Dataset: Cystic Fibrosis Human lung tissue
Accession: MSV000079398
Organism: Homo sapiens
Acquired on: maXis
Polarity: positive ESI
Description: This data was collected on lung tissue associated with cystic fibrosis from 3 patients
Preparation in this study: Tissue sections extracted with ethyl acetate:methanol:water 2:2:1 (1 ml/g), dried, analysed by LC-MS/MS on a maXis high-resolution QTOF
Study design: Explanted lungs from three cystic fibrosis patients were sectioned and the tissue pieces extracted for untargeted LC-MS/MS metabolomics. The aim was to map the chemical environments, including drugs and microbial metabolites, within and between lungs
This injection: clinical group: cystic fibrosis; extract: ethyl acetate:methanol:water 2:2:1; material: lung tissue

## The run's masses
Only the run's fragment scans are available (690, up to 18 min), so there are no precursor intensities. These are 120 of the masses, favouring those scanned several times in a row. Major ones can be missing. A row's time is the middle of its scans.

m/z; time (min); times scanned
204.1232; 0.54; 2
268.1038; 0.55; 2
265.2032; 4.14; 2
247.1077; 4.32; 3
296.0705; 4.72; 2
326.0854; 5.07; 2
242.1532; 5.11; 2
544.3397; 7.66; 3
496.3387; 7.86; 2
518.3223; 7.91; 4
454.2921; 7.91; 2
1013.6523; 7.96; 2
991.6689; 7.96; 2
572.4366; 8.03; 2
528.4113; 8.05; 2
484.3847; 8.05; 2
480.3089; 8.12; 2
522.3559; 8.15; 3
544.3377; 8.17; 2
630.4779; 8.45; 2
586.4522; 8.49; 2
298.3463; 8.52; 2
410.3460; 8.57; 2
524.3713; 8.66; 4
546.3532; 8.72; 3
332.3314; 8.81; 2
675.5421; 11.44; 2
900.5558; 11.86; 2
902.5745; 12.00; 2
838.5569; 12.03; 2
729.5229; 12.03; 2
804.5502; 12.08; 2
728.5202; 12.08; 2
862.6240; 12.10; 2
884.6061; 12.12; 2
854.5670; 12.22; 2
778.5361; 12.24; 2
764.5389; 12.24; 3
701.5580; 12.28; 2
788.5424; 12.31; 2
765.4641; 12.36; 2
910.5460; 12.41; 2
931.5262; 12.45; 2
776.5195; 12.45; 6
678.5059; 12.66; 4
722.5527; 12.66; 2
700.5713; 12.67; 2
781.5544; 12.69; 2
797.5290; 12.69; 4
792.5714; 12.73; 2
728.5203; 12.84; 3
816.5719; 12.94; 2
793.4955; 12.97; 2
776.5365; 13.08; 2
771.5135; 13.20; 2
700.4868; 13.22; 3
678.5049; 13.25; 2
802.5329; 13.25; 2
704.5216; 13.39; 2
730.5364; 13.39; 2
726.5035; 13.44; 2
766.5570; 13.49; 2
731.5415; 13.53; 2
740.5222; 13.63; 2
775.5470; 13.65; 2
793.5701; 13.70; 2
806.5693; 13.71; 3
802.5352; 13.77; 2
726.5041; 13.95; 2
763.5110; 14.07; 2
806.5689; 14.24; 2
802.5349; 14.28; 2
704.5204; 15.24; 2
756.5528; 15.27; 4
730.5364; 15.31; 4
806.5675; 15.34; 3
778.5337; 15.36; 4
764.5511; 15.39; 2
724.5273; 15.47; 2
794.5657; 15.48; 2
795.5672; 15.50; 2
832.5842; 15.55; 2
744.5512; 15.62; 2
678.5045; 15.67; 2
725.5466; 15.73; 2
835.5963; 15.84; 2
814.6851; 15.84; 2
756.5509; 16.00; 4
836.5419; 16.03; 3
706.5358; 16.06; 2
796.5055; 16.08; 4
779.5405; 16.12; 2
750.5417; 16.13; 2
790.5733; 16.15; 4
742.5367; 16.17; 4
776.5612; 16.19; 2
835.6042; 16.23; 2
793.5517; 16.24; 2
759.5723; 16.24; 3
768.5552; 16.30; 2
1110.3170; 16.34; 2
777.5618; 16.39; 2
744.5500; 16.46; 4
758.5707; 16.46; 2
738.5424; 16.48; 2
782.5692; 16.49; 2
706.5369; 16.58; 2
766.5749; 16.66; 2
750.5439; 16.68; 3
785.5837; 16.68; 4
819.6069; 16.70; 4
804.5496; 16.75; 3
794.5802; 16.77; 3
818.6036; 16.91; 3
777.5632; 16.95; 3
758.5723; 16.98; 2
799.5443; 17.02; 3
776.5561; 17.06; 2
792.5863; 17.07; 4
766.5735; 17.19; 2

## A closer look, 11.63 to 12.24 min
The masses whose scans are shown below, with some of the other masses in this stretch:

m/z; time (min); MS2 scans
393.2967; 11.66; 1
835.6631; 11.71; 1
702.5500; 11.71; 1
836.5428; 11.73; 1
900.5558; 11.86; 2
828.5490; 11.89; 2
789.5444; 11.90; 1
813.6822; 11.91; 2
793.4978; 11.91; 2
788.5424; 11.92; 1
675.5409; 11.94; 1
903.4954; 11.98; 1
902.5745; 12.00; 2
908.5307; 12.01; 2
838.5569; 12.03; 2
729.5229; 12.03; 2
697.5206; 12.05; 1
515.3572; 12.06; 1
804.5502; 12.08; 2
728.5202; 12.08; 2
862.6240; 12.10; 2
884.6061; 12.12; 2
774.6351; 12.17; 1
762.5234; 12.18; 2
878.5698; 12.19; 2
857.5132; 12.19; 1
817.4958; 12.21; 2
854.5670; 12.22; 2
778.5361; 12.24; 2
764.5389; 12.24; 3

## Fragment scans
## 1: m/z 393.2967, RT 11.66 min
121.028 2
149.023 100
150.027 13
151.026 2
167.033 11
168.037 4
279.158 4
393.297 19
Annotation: Ion C22H42NaO4+, likely [M+Na]+ of C22H42O4; structure open.

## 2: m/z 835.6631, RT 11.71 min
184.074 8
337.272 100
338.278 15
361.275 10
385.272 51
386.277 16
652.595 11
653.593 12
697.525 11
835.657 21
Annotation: Likely the lipid SM 42:2;O2 (C47H93N2O6P, [M+Na]+). Another ion of the same compound would help confirm this. Confidence 0.74.

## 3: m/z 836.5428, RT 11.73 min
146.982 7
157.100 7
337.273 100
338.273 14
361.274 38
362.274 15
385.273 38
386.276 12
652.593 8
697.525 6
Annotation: Best ion formula, uncertain: C46H79NO10P+.
Peaks: m/z 157.100 C12H13+; m/z 337.273 C21H37O3+; m/z 361.274 C23H37O3+

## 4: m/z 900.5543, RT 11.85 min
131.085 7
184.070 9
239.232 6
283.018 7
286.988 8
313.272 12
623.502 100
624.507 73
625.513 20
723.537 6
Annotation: Best ion formula, uncertain: C47H83NO13P+. Confidence 0.81.
Peaks: m/z 131.085 C10H11+; m/z 313.272 C19H37O3+

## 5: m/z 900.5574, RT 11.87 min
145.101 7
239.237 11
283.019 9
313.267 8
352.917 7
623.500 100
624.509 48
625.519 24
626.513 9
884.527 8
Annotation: Best ion formula, uncertain: C47H83NO13P+. Confidence 0.81.
Peaks: m/z 145.101 C11H13+; m/z 239.237 C16H31O+; m/z 884.527 C46H79NO13P+ (loss of CH4)

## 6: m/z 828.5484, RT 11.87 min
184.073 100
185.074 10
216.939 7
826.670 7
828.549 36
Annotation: Ion C48H79NO8P+, likely [M+H]+ of C48H78NO8P; structure open. Confidence 0.82.

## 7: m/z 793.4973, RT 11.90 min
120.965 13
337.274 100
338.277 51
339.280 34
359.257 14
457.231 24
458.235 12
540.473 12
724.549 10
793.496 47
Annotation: Ion C42H75NaO10P+, likely [M+Na]+ of C42H75O10P; structure open. Confidence 0.80.
Peaks: m/z 457.231 C21H39NaO7P+; m/z 793.496 precursor

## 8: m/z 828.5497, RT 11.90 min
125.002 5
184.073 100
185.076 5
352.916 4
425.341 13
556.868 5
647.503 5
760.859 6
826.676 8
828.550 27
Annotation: Level 3: PC 40:9 | C48H78NO8P | [M+H]+.

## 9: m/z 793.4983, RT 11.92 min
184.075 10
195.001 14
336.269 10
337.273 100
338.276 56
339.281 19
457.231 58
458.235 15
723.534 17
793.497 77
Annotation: Ion C42H75NaO10P+, likely [M+Na]+ of C42H75O10P; structure open. Confidence 0.79.
Peaks: m/z 457.231 C21H39NaO7P+; m/z 793.497 precursor

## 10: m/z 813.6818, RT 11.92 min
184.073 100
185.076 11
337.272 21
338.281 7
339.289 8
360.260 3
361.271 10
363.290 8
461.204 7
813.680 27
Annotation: Lipid: SM 42:2;O2 (C47H93N2O6P, [M+H]+).
Peaks: m/z 338.281 C17H41NO3P+; m/z 339.289 C21H39O3+; m/z 813.680 precursor

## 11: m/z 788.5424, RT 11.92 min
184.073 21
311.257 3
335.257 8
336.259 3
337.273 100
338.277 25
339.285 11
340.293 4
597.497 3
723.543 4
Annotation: Comes out with scan 7, and together they fit one molecule, C42H75O10P, as [M+Na]+ there and [M+NH4]+ here. The ion is then C42H79NO10P+.
Peaks: m/z 335.257 C21H35O3+; m/z 337.273 C21H37O3+

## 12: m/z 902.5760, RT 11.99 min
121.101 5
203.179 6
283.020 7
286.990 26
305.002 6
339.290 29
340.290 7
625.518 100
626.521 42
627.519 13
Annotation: Fragments are those of a phosphatidylinositol. Mass fits PI 38:5, C47H81O13P, as [M+NH4]+.
Peaks: m/z 121.101 C9H13+; m/z 203.179 C15H23+; m/z 283.020 C8H12O9P+; m/z 339.290 C21H39O3+; m/z 627.519 C37H71O7+

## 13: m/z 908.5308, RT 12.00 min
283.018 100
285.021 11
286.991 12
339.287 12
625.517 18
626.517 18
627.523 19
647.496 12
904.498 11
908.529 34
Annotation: Tentatively the lipid PI 38:5 (C47H81O13P, [M+Na]+). What was isolated is the M+1 isotope of that ion. Confidence 0.69.

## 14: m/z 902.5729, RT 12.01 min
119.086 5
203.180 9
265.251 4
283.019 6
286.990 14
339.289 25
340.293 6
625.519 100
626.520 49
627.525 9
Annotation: phosphatidylinositol; PI 38:5; C47H81O13P; [M+NH4]+.
Peaks: m/z 119.086 C9H11+; m/z 203.180 C15H23+; m/z 339.289 C21H39O3+

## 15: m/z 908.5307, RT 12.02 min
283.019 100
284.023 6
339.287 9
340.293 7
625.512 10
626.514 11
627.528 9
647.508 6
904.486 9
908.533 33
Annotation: Likely the lipid PI 38:5 (C47H81O13P, [M+Na]+). What was isolated is the M+1 isotope of that ion. Confidence 0.74.

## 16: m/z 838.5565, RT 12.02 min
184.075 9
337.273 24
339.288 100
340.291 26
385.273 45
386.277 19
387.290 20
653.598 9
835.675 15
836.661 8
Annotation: Ion C46H81NO10P+, likely [M+NH4]+ of C46H77O10P; structure open. Confidence 0.91. Class: Glycerophospholipids.
Peaks: m/z 337.273 C21H37O3+; m/z 339.288 C21H39O3+; m/z 387.290 C25H39O3+

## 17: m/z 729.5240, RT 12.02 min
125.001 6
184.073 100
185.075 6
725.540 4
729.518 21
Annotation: Likely the lipid PC 32:3 (C40H74NO8P, [M+H]+). What was isolated is the M+1 isotope of that ion. Confidence 0.81.

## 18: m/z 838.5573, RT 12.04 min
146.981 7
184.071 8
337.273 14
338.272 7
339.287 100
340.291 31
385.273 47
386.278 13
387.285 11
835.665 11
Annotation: Ion C46H81NO10P+, likely [M+NH4]+ of C46H77O10P; structure open. Confidence 0.91. Class: Glycerophospholipids.
Peaks: m/z 337.273 C21H37O3+; m/z 339.287 C21H39O3+

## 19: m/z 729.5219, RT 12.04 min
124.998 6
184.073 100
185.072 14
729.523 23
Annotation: Tentatively the lipid PC 32:3 (C40H74NO8P, [M+H]+). What was isolated is the M+1 isotope of that ion. Confidence 0.61.

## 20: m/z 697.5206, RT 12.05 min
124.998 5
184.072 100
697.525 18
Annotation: Best ion formula, uncertain: C37H75N2NaO6P+. Another ion of the same compound would help confirm this. Confidence 0.52.
Peaks: m/z 124.998 C4HN2O3+; m/z 697.525 precursor

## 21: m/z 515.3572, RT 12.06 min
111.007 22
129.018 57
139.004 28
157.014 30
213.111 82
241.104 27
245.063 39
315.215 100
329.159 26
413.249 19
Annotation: Likely Butyryl trihexyl citrate, CCCCCCOC(=O)CC(CC(=O)OCCCCCC)(OC(=O)CCC)C(=O)OCCCCCC (C28H50O8, [M+H]+). Confidence 0.85. Class: Carboxylic acids and derivatives.
Peaks: m/z 111.007 C5H3O3+; m/z 129.018 C5H5O4+; m/z 157.014 C6H5O5+; m/z 213.111 C11H17O4+; m/z 315.215 C17H31O5+; m/z 329.159 C16H25O7+
Structure candidates for C28H50O8 [M+H]+, most likely first: Butyryl trihexyl citrate, CCCCCCOC(=O)CC(CC(=O)OCCCCCC)(OC(=O)CCC)C(=O)OCCCCCC, p=85%; other, p=15%

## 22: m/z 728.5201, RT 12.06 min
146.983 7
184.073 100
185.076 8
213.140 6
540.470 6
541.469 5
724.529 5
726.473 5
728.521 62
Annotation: Ion C40H75NO8P+, likely [M+H]+ of C40H74NO8P; structure open. Confidence 0.89.

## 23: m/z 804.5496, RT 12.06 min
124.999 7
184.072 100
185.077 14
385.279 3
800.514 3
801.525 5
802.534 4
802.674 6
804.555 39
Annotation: Fragments are those of a phosphatidylcholine. Mass fits PC 38:7, C46H78NO8P, as [M+H]+.
Peaks: m/z 124.999 C2H6O4P+; m/z 804.555 precursor

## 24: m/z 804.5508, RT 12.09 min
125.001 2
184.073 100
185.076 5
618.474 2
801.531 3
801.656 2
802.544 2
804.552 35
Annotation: Lipid: PC 38:7 (C46H78NO8P, [M+H]+).

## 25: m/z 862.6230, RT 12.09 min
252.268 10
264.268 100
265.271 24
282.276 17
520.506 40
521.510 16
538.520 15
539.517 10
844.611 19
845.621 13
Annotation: Hex2Cer 18:1;O2/16:0, C46H87NO13, [M+H]+ (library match).
Peaks: m/z 252.268 C17H34N+; m/z 264.268 C18H34N+; m/z 520.506 C34H66NO2+; m/z 538.520 C34H68NO3+; m/z 844.611 C46H86NO12+ (loss of H2O); m/z 845.621 C46H87NO12+•

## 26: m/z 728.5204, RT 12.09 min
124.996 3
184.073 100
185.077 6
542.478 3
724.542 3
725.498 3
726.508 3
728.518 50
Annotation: phosphatidylcholine; PC 32:3; C40H74NO8P; [M+H]+.

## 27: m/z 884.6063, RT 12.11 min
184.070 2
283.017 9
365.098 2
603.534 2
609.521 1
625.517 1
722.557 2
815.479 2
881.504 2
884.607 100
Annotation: Elutes with scan 25, and together they fit one molecule, C46H87NO13, as [M+H]+ there and [M+Na]+ here. Tentatively the lipid Hex2Cer 34:1;O2 (C46H87NO13, [M+Na]+). Another ion of the same compound would help confirm this. Confidence 0.67.
Peaks: m/z 609.521 C39H70NaO3+; m/z 625.517 C39H70NaO4+; m/z 884.607 precursor

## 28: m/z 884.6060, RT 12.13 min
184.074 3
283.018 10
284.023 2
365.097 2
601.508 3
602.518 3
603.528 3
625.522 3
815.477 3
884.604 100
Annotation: Appears at about the same time as scan 25, and together they fit one molecule, C46H87NO13, as [M+H]+ there and [M+Na]+ here. Tentatively the lipid Hex2Cer 34:1;O2 (C46H87NO13, [M+Na]+). Another ion of the same compound would help confirm this. Confidence 0.66.
Peaks: m/z 283.018 C7H9NO11+•; m/z 601.508 C35H69O7+; m/z 602.518 C38H68NO4+; m/z 603.528 C37H72NaO4+; m/z 625.522 C39H70NaO4+; m/z 884.604 precursor

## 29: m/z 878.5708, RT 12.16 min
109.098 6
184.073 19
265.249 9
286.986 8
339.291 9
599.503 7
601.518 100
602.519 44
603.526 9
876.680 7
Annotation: Lipid: PI 36:3 (C45H81O13P, [M+NH4]+).
Peaks: m/z 339.291 C21H39O3+; m/z 599.503 C39H67O4+; m/z 601.518 C39H69O4+

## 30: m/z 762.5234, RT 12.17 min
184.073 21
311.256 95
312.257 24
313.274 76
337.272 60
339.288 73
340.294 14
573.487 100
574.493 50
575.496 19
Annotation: The ion is C40H77NO10P+. Confidence 0.92.
Peaks: m/z 311.256 C19H35O3+; m/z 313.274 C19H37O3+; m/z 337.272 C21H37O3+; m/z 339.288 C21H39O3+; m/z 573.487 C37H65O4+; m/z 574.493 C33H69NO4P+

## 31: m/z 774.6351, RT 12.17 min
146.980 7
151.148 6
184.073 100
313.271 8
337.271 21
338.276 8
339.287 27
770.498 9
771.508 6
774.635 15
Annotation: Ion C44H89NO7P+, likely [M+H]+ of C44H88NO7P; structure open. Confidence 0.98.
Peaks: m/z 151.148 C11H19+; m/z 337.271 C21H37O3+; m/z 339.287 C21H39O3+; m/z 774.635 precursor

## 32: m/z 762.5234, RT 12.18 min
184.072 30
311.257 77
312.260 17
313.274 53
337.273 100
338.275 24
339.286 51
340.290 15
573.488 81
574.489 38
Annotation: PG 34:3, C40H73O10P, [M+NH4]+; phosphatidylglycerol (or its isomer BMP) by its class-specific fragments. Sum composition; the individual chains are not resolved.
Peaks: m/z 311.257 C19H35O3+; m/z 313.274 C19H37O3+; m/z 337.273 C21H37O3+; m/z 573.488 C37H65O4+

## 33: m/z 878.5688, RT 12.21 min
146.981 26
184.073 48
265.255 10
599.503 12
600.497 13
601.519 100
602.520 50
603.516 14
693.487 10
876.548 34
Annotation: The ion is C45H85NO13P+. Confidence 0.97.
Peaks: m/z 599.503 C39H67O4+; m/z 600.497 C38H66NO4+; m/z 601.519 C39H69O4+

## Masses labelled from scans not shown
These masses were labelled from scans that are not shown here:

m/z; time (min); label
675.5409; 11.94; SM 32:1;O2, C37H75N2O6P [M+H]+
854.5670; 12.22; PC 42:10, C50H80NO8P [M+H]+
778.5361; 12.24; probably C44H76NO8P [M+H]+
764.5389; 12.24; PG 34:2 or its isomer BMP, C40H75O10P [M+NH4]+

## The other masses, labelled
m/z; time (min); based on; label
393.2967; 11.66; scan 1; probably C22H42O4 [M+Na]+
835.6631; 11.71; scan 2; likely SM 42:2;O2, C47H93N2O6P [M+Na]+
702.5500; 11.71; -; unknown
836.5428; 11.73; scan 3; tentatively C46H79NO10P+
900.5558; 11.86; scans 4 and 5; tentatively C47H83NO13P+
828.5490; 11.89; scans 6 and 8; PC 40:9, C48H78NO8P [M+H]+
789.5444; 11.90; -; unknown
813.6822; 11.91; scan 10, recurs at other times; SM 42:2;O2, C47H93N2O6P [M+H]+ (perhaps background, or a peak's tail)
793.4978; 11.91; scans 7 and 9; probably C42H75O10P [M+Na]+
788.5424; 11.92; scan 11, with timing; probably [M+NH4]+ of the molecule that gives 793.4978 (C42H75O10P)
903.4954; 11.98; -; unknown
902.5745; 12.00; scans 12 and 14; PI 38:5, C47H81O13P [M+NH4]+
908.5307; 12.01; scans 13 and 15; perhaps an isotope peak of C47H81NaO13P+
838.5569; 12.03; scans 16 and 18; probably C46H77O10P [M+NH4]+
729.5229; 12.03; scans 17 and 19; perhaps an isotope peak of C40H75NO8P+
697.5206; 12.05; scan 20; tentatively C37H75N2NaO6P+
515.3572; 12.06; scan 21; likely Butyryl trihexyl citrate, C28H50O8 [M+H]+, usually a lab contaminant
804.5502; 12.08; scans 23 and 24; PC 38:7, C46H78NO8P [M+H]+
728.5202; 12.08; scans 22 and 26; PC 32:3, C40H74NO8P [M+H]+
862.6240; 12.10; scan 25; putatively Hex2Cer 18:1;O2/16:0, C46H87NO13 [M+H]+
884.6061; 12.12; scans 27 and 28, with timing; probably [M+Na]+ of the molecule that gives 862.6240 (putatively Hex2Cer 18:1;O2/16:0)
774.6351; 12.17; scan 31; probably C44H88NO7P [M+H]+
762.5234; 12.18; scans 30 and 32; PG 34:3 or its isomer BMP, C40H73O10P [M+NH4]+
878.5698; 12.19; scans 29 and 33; PI 36:3, C45H81O13P [M+NH4]+
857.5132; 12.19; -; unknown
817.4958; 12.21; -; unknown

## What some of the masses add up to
- At 11.91 min, 2 masses probably come from one molecule, C42H75O10P: 793.4978 [M+Na]+ and 788.5424 [M+NH4]+.
- At 12.10 min, 2 masses probably come from one molecule, putatively Hex2Cer 18:1;O2/16:0 (C46H87NO13): 862.6240 [M+H]+ and 884.6061 [M+Na]+.